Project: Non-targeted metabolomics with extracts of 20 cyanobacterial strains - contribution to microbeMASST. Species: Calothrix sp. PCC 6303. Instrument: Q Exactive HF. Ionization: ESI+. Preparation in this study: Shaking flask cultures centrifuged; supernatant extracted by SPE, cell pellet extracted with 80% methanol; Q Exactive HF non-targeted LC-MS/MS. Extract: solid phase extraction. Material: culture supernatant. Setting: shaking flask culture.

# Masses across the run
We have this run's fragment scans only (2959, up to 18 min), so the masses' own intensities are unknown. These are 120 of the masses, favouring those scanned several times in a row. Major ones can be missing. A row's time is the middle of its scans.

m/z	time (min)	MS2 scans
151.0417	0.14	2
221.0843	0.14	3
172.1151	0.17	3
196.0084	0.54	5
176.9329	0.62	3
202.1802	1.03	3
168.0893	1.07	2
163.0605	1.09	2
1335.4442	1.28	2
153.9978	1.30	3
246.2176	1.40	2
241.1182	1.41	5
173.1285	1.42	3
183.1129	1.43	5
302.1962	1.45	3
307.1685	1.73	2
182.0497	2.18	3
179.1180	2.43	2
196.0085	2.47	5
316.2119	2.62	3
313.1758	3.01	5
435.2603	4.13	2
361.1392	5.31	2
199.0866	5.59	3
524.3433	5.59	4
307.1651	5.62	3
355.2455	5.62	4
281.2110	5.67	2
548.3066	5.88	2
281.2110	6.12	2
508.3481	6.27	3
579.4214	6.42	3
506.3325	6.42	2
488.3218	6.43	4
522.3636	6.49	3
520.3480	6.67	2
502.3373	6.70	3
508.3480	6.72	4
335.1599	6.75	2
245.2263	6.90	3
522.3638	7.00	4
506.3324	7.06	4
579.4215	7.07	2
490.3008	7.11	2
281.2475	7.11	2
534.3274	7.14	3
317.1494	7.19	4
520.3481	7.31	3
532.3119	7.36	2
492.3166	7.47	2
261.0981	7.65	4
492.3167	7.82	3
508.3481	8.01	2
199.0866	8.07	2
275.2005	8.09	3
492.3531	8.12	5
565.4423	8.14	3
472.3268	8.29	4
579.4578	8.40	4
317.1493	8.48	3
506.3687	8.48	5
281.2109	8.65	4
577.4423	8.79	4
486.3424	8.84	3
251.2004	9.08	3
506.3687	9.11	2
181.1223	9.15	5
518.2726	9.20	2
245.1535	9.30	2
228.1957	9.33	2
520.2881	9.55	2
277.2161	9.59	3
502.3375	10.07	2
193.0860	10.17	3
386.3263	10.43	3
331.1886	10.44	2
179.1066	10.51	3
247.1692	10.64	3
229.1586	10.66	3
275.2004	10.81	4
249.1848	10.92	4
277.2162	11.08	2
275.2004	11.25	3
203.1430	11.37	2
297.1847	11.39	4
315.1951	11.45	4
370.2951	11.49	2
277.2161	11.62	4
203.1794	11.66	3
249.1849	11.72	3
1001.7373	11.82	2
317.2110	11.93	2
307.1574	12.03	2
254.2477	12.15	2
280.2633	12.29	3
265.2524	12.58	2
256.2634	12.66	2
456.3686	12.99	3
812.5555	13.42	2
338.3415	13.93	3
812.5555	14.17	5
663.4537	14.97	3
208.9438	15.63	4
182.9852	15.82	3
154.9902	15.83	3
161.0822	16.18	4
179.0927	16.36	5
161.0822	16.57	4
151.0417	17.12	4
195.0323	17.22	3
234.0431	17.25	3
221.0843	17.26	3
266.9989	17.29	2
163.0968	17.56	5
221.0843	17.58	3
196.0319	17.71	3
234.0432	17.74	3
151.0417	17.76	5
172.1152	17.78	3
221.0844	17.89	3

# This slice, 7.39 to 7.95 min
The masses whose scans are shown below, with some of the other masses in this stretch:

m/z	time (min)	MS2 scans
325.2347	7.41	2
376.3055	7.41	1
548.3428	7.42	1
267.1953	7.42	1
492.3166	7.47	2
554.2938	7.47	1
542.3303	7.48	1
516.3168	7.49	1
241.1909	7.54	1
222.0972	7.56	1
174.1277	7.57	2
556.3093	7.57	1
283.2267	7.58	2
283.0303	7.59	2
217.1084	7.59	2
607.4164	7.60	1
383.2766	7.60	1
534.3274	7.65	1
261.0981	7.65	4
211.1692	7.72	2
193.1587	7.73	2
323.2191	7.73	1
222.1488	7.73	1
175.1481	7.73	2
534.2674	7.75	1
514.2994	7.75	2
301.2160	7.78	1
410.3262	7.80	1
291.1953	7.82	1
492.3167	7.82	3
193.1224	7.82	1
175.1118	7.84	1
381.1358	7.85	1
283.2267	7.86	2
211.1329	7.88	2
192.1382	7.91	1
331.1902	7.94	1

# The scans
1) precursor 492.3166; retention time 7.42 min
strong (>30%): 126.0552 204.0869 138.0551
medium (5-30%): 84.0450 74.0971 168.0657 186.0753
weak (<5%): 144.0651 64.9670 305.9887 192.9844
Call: By mass alone: 168.0657 C8H10NO3+, 138.0551 C7H8NO2+, 126.0552 C6H8NO2+, 84.0450 C4H6NO+. No formula scored well. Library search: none.

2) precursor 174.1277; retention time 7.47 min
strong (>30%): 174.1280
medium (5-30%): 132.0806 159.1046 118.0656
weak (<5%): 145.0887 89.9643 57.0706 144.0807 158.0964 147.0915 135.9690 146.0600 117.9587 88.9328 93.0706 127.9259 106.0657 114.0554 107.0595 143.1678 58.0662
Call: [M+H]+ of C12H15N; best candidate, uncertain: 2,2,4-Trimethyl-1,2-dihydroquinoline, CC1=CC(C)(C)Nc2ccccc21. Confidence 0.57.
Fragment ions:
174.1280 = C12H16N+ precursor
159.1046 = C11H13N+•
158.0964 = C11H12N+ (loss of CH4)
145.0887 = C10H11N+•
144.0807 = C10H10N+ (loss of C2H6)
132.0806 = C9H10N+ (loss of C3H6)
118.0656 = C8H8N+ (loss of C4H8)
106.0657 = C7H8N+ (loss of C5H8)
93.0706 = C7H9+ (loss of C5H7N)
58.0662 = C3H8N+ (loss of C9H8)
57.0706 = C4H9+ (loss of C8H7N)
Ranked candidates for C12H15N [M+H]+:
0.57 2,2,4-Trimethyl-1,2-dihydroquinoline, CC1=CC(C)(C)Nc2ccccc21
0.06 3-tert-butyl-1H-indole, CC(C)(C)c1c[nH]c2ccccc12
0.04 2-tert-butyl-3H-indole, CC(C)(C)C1=Nc2ccccc2C1
0.33 other

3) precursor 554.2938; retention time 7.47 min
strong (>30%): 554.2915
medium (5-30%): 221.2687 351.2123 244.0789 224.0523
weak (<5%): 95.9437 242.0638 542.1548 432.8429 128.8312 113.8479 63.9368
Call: Tentative composition C26H45NNaO10+. This ion alone may not settle the call.

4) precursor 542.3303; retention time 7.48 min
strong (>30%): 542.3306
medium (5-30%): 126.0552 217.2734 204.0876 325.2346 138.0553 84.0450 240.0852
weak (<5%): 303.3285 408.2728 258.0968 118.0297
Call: By mass alone: 138.0553 C7H8NO2+, 126.0552 C6H8NO2+. No formula scored well. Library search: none.

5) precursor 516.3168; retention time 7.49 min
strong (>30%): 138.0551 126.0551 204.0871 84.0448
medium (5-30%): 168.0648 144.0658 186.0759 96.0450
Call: Ion formula C26H46NO9+; adduct and structure open. Confidence 0.95.
Fragment ions:
204.0871 = C8H14NO5+
186.0759 = C8H12NO4+
144.0658 = C6H10NO3+
138.0551 = C7H8NO2+
126.0551 = C6H8NO2+
96.0450 = C5H6NO+
84.0448 = C4H6NO+

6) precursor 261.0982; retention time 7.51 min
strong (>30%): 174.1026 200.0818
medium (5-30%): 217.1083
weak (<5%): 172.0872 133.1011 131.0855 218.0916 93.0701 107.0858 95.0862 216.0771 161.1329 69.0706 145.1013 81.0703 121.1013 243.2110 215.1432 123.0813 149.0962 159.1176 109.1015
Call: Likely formula C12H12N4O3 ([M+H]+, ion C12H13N4O3+). Confidence 0.78.
Fragment ions:
217.1083 = C11H13N4O+ (loss of CO2)
200.0818 = C11H10N3O+ (loss of CH3NO2)
174.1026 = C10H12N3+ (loss of C2HNO3)

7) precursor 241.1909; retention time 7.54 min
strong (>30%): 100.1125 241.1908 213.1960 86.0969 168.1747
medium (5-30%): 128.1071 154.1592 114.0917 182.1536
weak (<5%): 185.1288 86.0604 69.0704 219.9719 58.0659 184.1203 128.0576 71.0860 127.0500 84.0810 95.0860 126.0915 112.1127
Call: Ion formula C13H25N2O2+; adduct and structure open. Confidence 1.00.
Fragment ions:
241.1908 = C13H25N2O2+ precursor
213.1960 = C12H25N2O+ (loss of CO)
185.1288 = C9H17N2O2+ (loss of C4H8)
182.1536 = C11H20NO+ (loss of C2H5NO)
168.1747 = C11H22N+ (loss of C2H3NO2)
154.1592 = C10H20N+ (loss of C3H5NO2)
128.1071 = C7H14NO+ (loss of C6H11NO)
114.0917 = C6H12NO+ (loss of C7H13NO)
100.1125 = C6H14N+ (loss of C7H11NO2)
86.0969 = C5H12N+ (loss of C8H13NO2)

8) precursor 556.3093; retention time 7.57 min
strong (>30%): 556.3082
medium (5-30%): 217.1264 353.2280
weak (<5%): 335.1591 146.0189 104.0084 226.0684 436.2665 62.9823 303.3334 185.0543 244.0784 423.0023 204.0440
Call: Ion formula C26H47NNaO10+; adduct and structure open. This ion alone may not settle the call.

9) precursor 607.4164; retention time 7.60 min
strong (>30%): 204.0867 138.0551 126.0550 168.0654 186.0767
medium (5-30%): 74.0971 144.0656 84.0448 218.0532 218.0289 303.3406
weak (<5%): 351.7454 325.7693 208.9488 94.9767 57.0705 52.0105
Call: By mass alone: 168.0654 C8H10NO3+, 144.0656 C6H10NO3+, 138.0551 C7H8NO2+, 126.0550 C6H8NO2+, 84.0448 C4H6NO+. No formula scored well. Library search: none.

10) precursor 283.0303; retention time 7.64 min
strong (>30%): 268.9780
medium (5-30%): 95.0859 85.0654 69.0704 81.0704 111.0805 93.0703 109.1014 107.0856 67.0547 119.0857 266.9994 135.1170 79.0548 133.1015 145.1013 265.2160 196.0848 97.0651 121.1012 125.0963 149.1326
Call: Likely inorganic or metal-containing ion. This scan alone may not settle the call. Confidence 0.78.

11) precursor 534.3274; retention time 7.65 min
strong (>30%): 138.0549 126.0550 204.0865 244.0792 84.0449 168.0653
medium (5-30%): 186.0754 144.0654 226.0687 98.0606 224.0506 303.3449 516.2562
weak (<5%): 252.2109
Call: Likely formula C26H47NO10 ([M+H]+, ion C26H48NO10+). Confidence 0.84.
Fragment ions:
204.0865 = C8H14NO5+
168.0653 = C8H10NO3+
144.0654 = C6H10NO3+
138.0549 = C7H8NO2+
126.0550 = C6H8NO2+
98.0606 = C5H8NO+
84.0449 = C4H6NO+

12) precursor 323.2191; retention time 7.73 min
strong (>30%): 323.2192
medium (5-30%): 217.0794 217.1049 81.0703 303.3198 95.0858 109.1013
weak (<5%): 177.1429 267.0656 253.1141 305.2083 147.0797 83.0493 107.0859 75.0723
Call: Losses from the precursor: H2O to 305.2083. By mass alone: 109.1013 C8H13+, 107.0859 C8H11+, 95.0858 C7H11+, 83.0493 C5H7O+, 81.0703 C6H9+. No formula scored well. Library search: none.

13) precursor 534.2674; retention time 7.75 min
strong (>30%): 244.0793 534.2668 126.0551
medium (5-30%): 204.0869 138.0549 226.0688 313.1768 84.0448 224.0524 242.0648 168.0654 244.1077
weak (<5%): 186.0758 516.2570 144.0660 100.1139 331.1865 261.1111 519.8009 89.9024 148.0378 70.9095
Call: Likely formula C26H41NO9 ([M+Na]+, ion C26H41NNaO9+). Confidence 0.89. Class: Organooxygen compounds.
Fragment ions:
534.2668 = C26H41NNaO9+ precursor
244.0793 = C8H15NNaO6+
242.0648 = C8H13NNaO6+
226.0688 = C8H13NNaO5+
204.0869 = C8H14NO5+
186.0758 = C8H12NO4+
168.0654 = C8H10NO3+
138.0549 = C7H8NO2+
126.0551 = C6H8NO2+
84.0448 = C4H6NO+

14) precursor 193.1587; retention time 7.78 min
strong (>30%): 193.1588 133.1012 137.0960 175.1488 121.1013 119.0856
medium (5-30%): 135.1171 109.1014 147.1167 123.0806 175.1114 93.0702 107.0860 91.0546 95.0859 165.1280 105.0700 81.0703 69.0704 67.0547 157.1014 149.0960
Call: Ion formula C13H21O+; adduct and structure open. Confidence 1.00.
Fragment ions:
193.1588 = C13H21O+ precursor
175.1488 = C13H19+ (loss of H2O)
165.1280 = C11H17O+ (loss of C2H4)
149.0960 = C10H13O+ (loss of C3H8)
147.1167 = C11H15+ (loss of C2H6O)
137.0960 = C9H13O+ (loss of C4H8)
135.1171 = C10H15+ (loss of C3H6O)
133.1012 = C10H13+ (loss of C3H8O)
123.0806 = C8H11O+ (loss of C5H10)
121.1013 = C9H13+ (loss of C4H8O)
119.0856 = C9H11+ (loss of C4H10O)
109.1014 = C8H13+ (loss of C5H8O)
107.0860 = C8H11+ (loss of C5H10O)
105.0700 = C8H9+ (loss of C5H12O)
95.0859 = C7H11+ (loss of C6H10O)
93.0702 = C7H9+ (loss of C6H12O)
91.0546 = C7H7+ (loss of C6H14O)
81.0703 = C6H9+ (loss of C7H12O)
69.0704 = C5H9+ (loss of C8H12O)
67.0547 = C5H7+ (loss of C8H14O)

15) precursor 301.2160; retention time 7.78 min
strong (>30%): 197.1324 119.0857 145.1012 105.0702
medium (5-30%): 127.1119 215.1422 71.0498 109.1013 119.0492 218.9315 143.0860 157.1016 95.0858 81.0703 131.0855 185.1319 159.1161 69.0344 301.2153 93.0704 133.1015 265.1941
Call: Tentative composition C20H29O2+. Confidence 0.82.
Fragment ions:
301.2153 = C20H29O2+ precursor
197.1324 = C15H17+ (loss of C5H12O2)
185.1319 = C14H17+ (loss of C6H12O2)
157.1016 = C12H13+ (loss of C8H16O2)
145.1012 = C11H13+ (loss of C9H16O2)
143.0860 = C11H11+ (loss of C9H18O2)
133.1015 = C10H13+ (loss of C10H16O2)
131.0855 = C10H11+ (loss of C10H18O2)
127.1119 = C8H15O+ (loss of C12H14O)
119.0857 = C9H11+ (loss of C11H18O2)
119.0492 = C8H7O+ (loss of C12H22O)
109.1013 = C8H13+ (loss of C12H16O2)
105.0702 = C8H9+ (loss of C12H20O2)
95.0858 = C7H11+
93.0704 = C7H9+
81.0703 = C6H9+
71.0498 = C4H7O+
69.0344 = C4H5O+

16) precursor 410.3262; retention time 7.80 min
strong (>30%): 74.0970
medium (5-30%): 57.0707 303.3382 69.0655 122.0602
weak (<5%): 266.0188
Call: Ion formula C24H44NO4+; adduct and structure open. Confidence 0.97.
Fragment ions:
122.0602 = C7H8NO+
74.0970 = C4H12N+
57.0707 = C4H9+

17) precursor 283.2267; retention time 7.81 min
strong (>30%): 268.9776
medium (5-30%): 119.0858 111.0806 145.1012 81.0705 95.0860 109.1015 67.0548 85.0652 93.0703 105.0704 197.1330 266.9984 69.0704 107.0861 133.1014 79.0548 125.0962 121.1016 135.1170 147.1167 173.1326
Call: Ion formula C17H31O3+; adduct and structure open. Confidence 0.92.
Fragment ions:
147.1167 = C11H15+
145.1012 = C11H13+
135.1170 = C10H15+ (loss of C7H16O3)
133.1014 = C10H13+
125.0962 = C8H13O+ (loss of C9H18O2)
121.1016 = C9H13+ (loss of C8H18O3)
119.0858 = C9H11+
111.0806 = C7H11O+ (loss of C10H20O2)
109.1015 = C8H13+ (loss of C9H18O3)
107.0861 = C8H11+ (loss of C9H20O3)
105.0704 = C8H9+
95.0860 = C7H11+ (loss of C10H20O3)
93.0703 = C7H9+ (loss of C10H22O3)
85.0652 = C5H9O+ (loss of C12H22O2)
81.0705 = C6H9+
79.0548 = C6H7+
69.0704 = C5H9+
67.0548 = C5H7+

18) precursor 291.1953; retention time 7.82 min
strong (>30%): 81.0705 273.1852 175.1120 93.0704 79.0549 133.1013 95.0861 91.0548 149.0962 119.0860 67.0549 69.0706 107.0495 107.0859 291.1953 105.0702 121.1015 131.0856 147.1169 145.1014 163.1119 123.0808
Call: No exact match. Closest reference: FA 18:4;O ([M+H-H2O]+ 275.2006), shifted by +15.9949 (+O). That gives C18H27O3+. Suggests an extra oxygen (hydroxylated or oxidized form). The link is tentative.
Fragment ions:
291.1953 = C18H27O3+ precursor
273.1852 = C18H25O2+ (loss of H2O)
175.1120 = C12H15O+ (loss of C6H12O2)
163.1119 = C11H15O+ (loss of C7H12O2)
149.0962 = C10H13O+ (loss of C8H14O2)
147.1169 = C11H15+ (loss of C7H12O3)
145.1014 = C11H13+ (loss of C7H14O3)
133.1013 = C10H13+ (loss of C8H14O3)
131.0856 = C10H11+ (loss of C8H16O3)
123.0808 = C8H11O+ (loss of C10H16O2)
121.1015 = C9H13+ (loss of C9H14O3)
119.0860 = C9H11+ (loss of C9H16O3)
107.0859 = C8H11+ (loss of C10H16O3)
107.0495 = C7H7O+ (loss of C11H20O2)
105.0702 = C8H9+ (loss of C10H18O3)
95.0861 = C7H11+ (loss of C11H16O3)
93.0704 = C7H9+ (loss of C11H18O3)
91.0548 = C7H7+
81.0705 = C6H9+
79.0549 = C6H7+
69.0706 = C5H9+
67.0549 = C5H7+

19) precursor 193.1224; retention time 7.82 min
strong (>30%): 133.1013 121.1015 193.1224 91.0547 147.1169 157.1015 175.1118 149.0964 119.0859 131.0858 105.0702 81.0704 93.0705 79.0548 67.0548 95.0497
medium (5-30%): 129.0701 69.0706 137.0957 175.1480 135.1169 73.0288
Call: Ion formula C12H17O2+; adduct and structure open. Confidence 1.00.
Fragment ions:
193.1224 = C12H17O2+ precursor
175.1118 = C12H15O+ (loss of H2O)
157.1015 = C12H13+ (loss of 2 H2O)
149.0964 = C10H13O+ (loss of C2H4O)
147.1169 = C11H15+ (loss of CH2O2)
137.0957 = C9H13O+ (loss of C3H4O)
135.1169 = C10H15+ (loss of C2H2O2)
133.1013 = C10H13+ (loss of C2H4O2)
131.0858 = C10H11+ (loss of C2H6O2)
129.0701 = C10H9+
121.1015 = C9H13+ (loss of C3H4O2)
119.0859 = C9H11+ (loss of C3H6O2)
105.0702 = C8H9+ (loss of C4H8O2)
95.0497 = C6H7O+ (loss of C6H10O)
93.0705 = C7H9+ (loss of C5H8O2)
91.0547 = C7H7+ (loss of C5H10O2)
81.0704 = C6H9+ (loss of C6H8O2)
79.0548 = C6H7+ (loss of C6H10O2)
73.0288 = C3H5O2+ (loss of C9H12)
69.0706 = C5H9+ (loss of C7H8O2)
67.0548 = C5H7+ (loss of C7H10O2)

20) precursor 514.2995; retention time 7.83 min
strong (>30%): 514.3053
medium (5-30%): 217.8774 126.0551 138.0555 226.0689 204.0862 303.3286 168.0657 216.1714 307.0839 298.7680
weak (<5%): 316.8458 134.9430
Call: By mass alone: 168.0657 C8H10NO3+, 138.0555 C7H8NO2+, 126.0551 C6H8NO2+. No formula scored well. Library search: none.

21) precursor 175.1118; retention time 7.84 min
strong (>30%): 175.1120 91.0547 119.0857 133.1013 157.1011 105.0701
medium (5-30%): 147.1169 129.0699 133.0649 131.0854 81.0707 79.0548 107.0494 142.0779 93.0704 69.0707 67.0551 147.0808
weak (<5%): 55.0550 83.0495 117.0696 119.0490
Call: Level 3: related to the [M+H-H2O]+ ion of 3-(2-methylpropyl)-3a,4,5,6-tetrahydro-2-benzofuran-1(3h)-one, CC(C)CC1OC(=O)C2=CCCCC21, with -H2 (-2.0157 Da). That gives C12H15O+. The scaffold is a hypothesis.
Fragment ions:
175.1120 = C12H15O+ precursor
157.1011 = C12H13+ (loss of H2O)
147.1169 = C11H15+ (loss of CO)
147.0808 = C10H11O+ (loss of C2H4)
142.0779 = C11H10+•
133.1013 = C10H13+ (loss of C2H2O)
133.0649 = C9H9O+ (loss of C3H6)
131.0854 = C10H11+ (loss of C2H4O)
129.0699 = C10H9+ (loss of C2H6O)
119.0857 = C9H11+ (loss of C3H4O)
119.0490 = C8H7O+ (loss of C4H8)
117.0696 = C9H9+ (loss of C3H6O)
107.0494 = C7H7O+ (loss of C5H8)
105.0701 = C8H9+ (loss of C4H6O)
93.0704 = C7H9+ (loss of C5H6O)
91.0547 = C7H7+ (loss of C5H8O)
83.0495 = C5H7O+ (loss of C7H8)
81.0707 = C6H9+ (loss of C6H6O)
79.0548 = C6H7+ (loss of C6H8O)
69.0707 = C5H9+ (loss of C7H6O)
67.0551 = C5H7+ (loss of C7H8O)
55.0550 = C4H7+ (loss of C8H8O)

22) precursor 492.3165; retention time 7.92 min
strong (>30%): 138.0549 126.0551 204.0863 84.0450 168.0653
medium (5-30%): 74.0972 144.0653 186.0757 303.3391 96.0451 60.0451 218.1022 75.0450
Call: Ion formula C24H46NO9+; adduct and structure open. This ion alone may not settle the call. Confidence 0.92.
Fragment ions:
218.1022 = C9H16NO5+
204.0863 = C8H14NO5+
186.0757 = C8H12NO4+
168.0653 = C8H10NO3+
144.0653 = C6H10NO3+
138.0549 = C7H8NO2+
126.0551 = C6H8NO2+
96.0451 = C5H6NO+
84.0450 = C4H6NO+
75.0450 = C3H7O2+
74.0972 = C4H12N+
60.0451 = C2H6NO+

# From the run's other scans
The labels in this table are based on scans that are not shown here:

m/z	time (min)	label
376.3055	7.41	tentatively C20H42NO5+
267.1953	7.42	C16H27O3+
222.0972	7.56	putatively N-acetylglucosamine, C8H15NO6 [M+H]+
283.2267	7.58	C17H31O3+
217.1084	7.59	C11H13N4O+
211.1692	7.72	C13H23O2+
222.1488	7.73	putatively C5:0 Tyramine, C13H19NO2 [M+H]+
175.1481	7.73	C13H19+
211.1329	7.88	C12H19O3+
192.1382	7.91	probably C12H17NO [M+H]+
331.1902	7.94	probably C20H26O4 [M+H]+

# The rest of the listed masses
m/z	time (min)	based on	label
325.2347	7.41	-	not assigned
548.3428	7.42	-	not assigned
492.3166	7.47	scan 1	not assigned
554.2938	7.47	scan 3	tentatively C26H45NNaO10+
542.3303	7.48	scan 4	not assigned
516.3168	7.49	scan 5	C26H46NO9+
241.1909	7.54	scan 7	C13H25N2O2+
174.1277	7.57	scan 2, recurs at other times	tentatively 2,2,4-Trimethyl-1,2-dihydroquinoline, C12H15N [M+H]+, usually a lab contaminant (perhaps background, or a peak's tail)
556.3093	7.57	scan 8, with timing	probably [M+Na]+ of the molecule that gives 534.3274 (C26H47NO10)
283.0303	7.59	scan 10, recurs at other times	probably an inorganic or metal-containing ion (perhaps background, or a peak's tail)
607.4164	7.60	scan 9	not assigned
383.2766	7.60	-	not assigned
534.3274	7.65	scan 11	probably C26H47NO10 [M+H]+
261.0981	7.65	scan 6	probably C12H12N4O3 [M+H]+
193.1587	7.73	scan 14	C13H21O+
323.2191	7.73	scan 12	not assigned
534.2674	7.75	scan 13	probably C26H41NO9 [M+Na]+
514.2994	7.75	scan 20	not assigned
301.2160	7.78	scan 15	tentatively C20H29O2+
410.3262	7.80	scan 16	C24H44NO4+
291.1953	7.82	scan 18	C18H27O3+
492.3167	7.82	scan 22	probably C24H46NO9+
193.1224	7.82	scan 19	C12H17O2+
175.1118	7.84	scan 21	C12H15O+
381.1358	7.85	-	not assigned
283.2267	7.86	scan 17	C17H31O3+

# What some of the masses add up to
- At 7.65 min, 2 masses probably come from one molecule, C26H47NO10: 534.3274 [M+H]+ and 556.3093 [M+Na]+.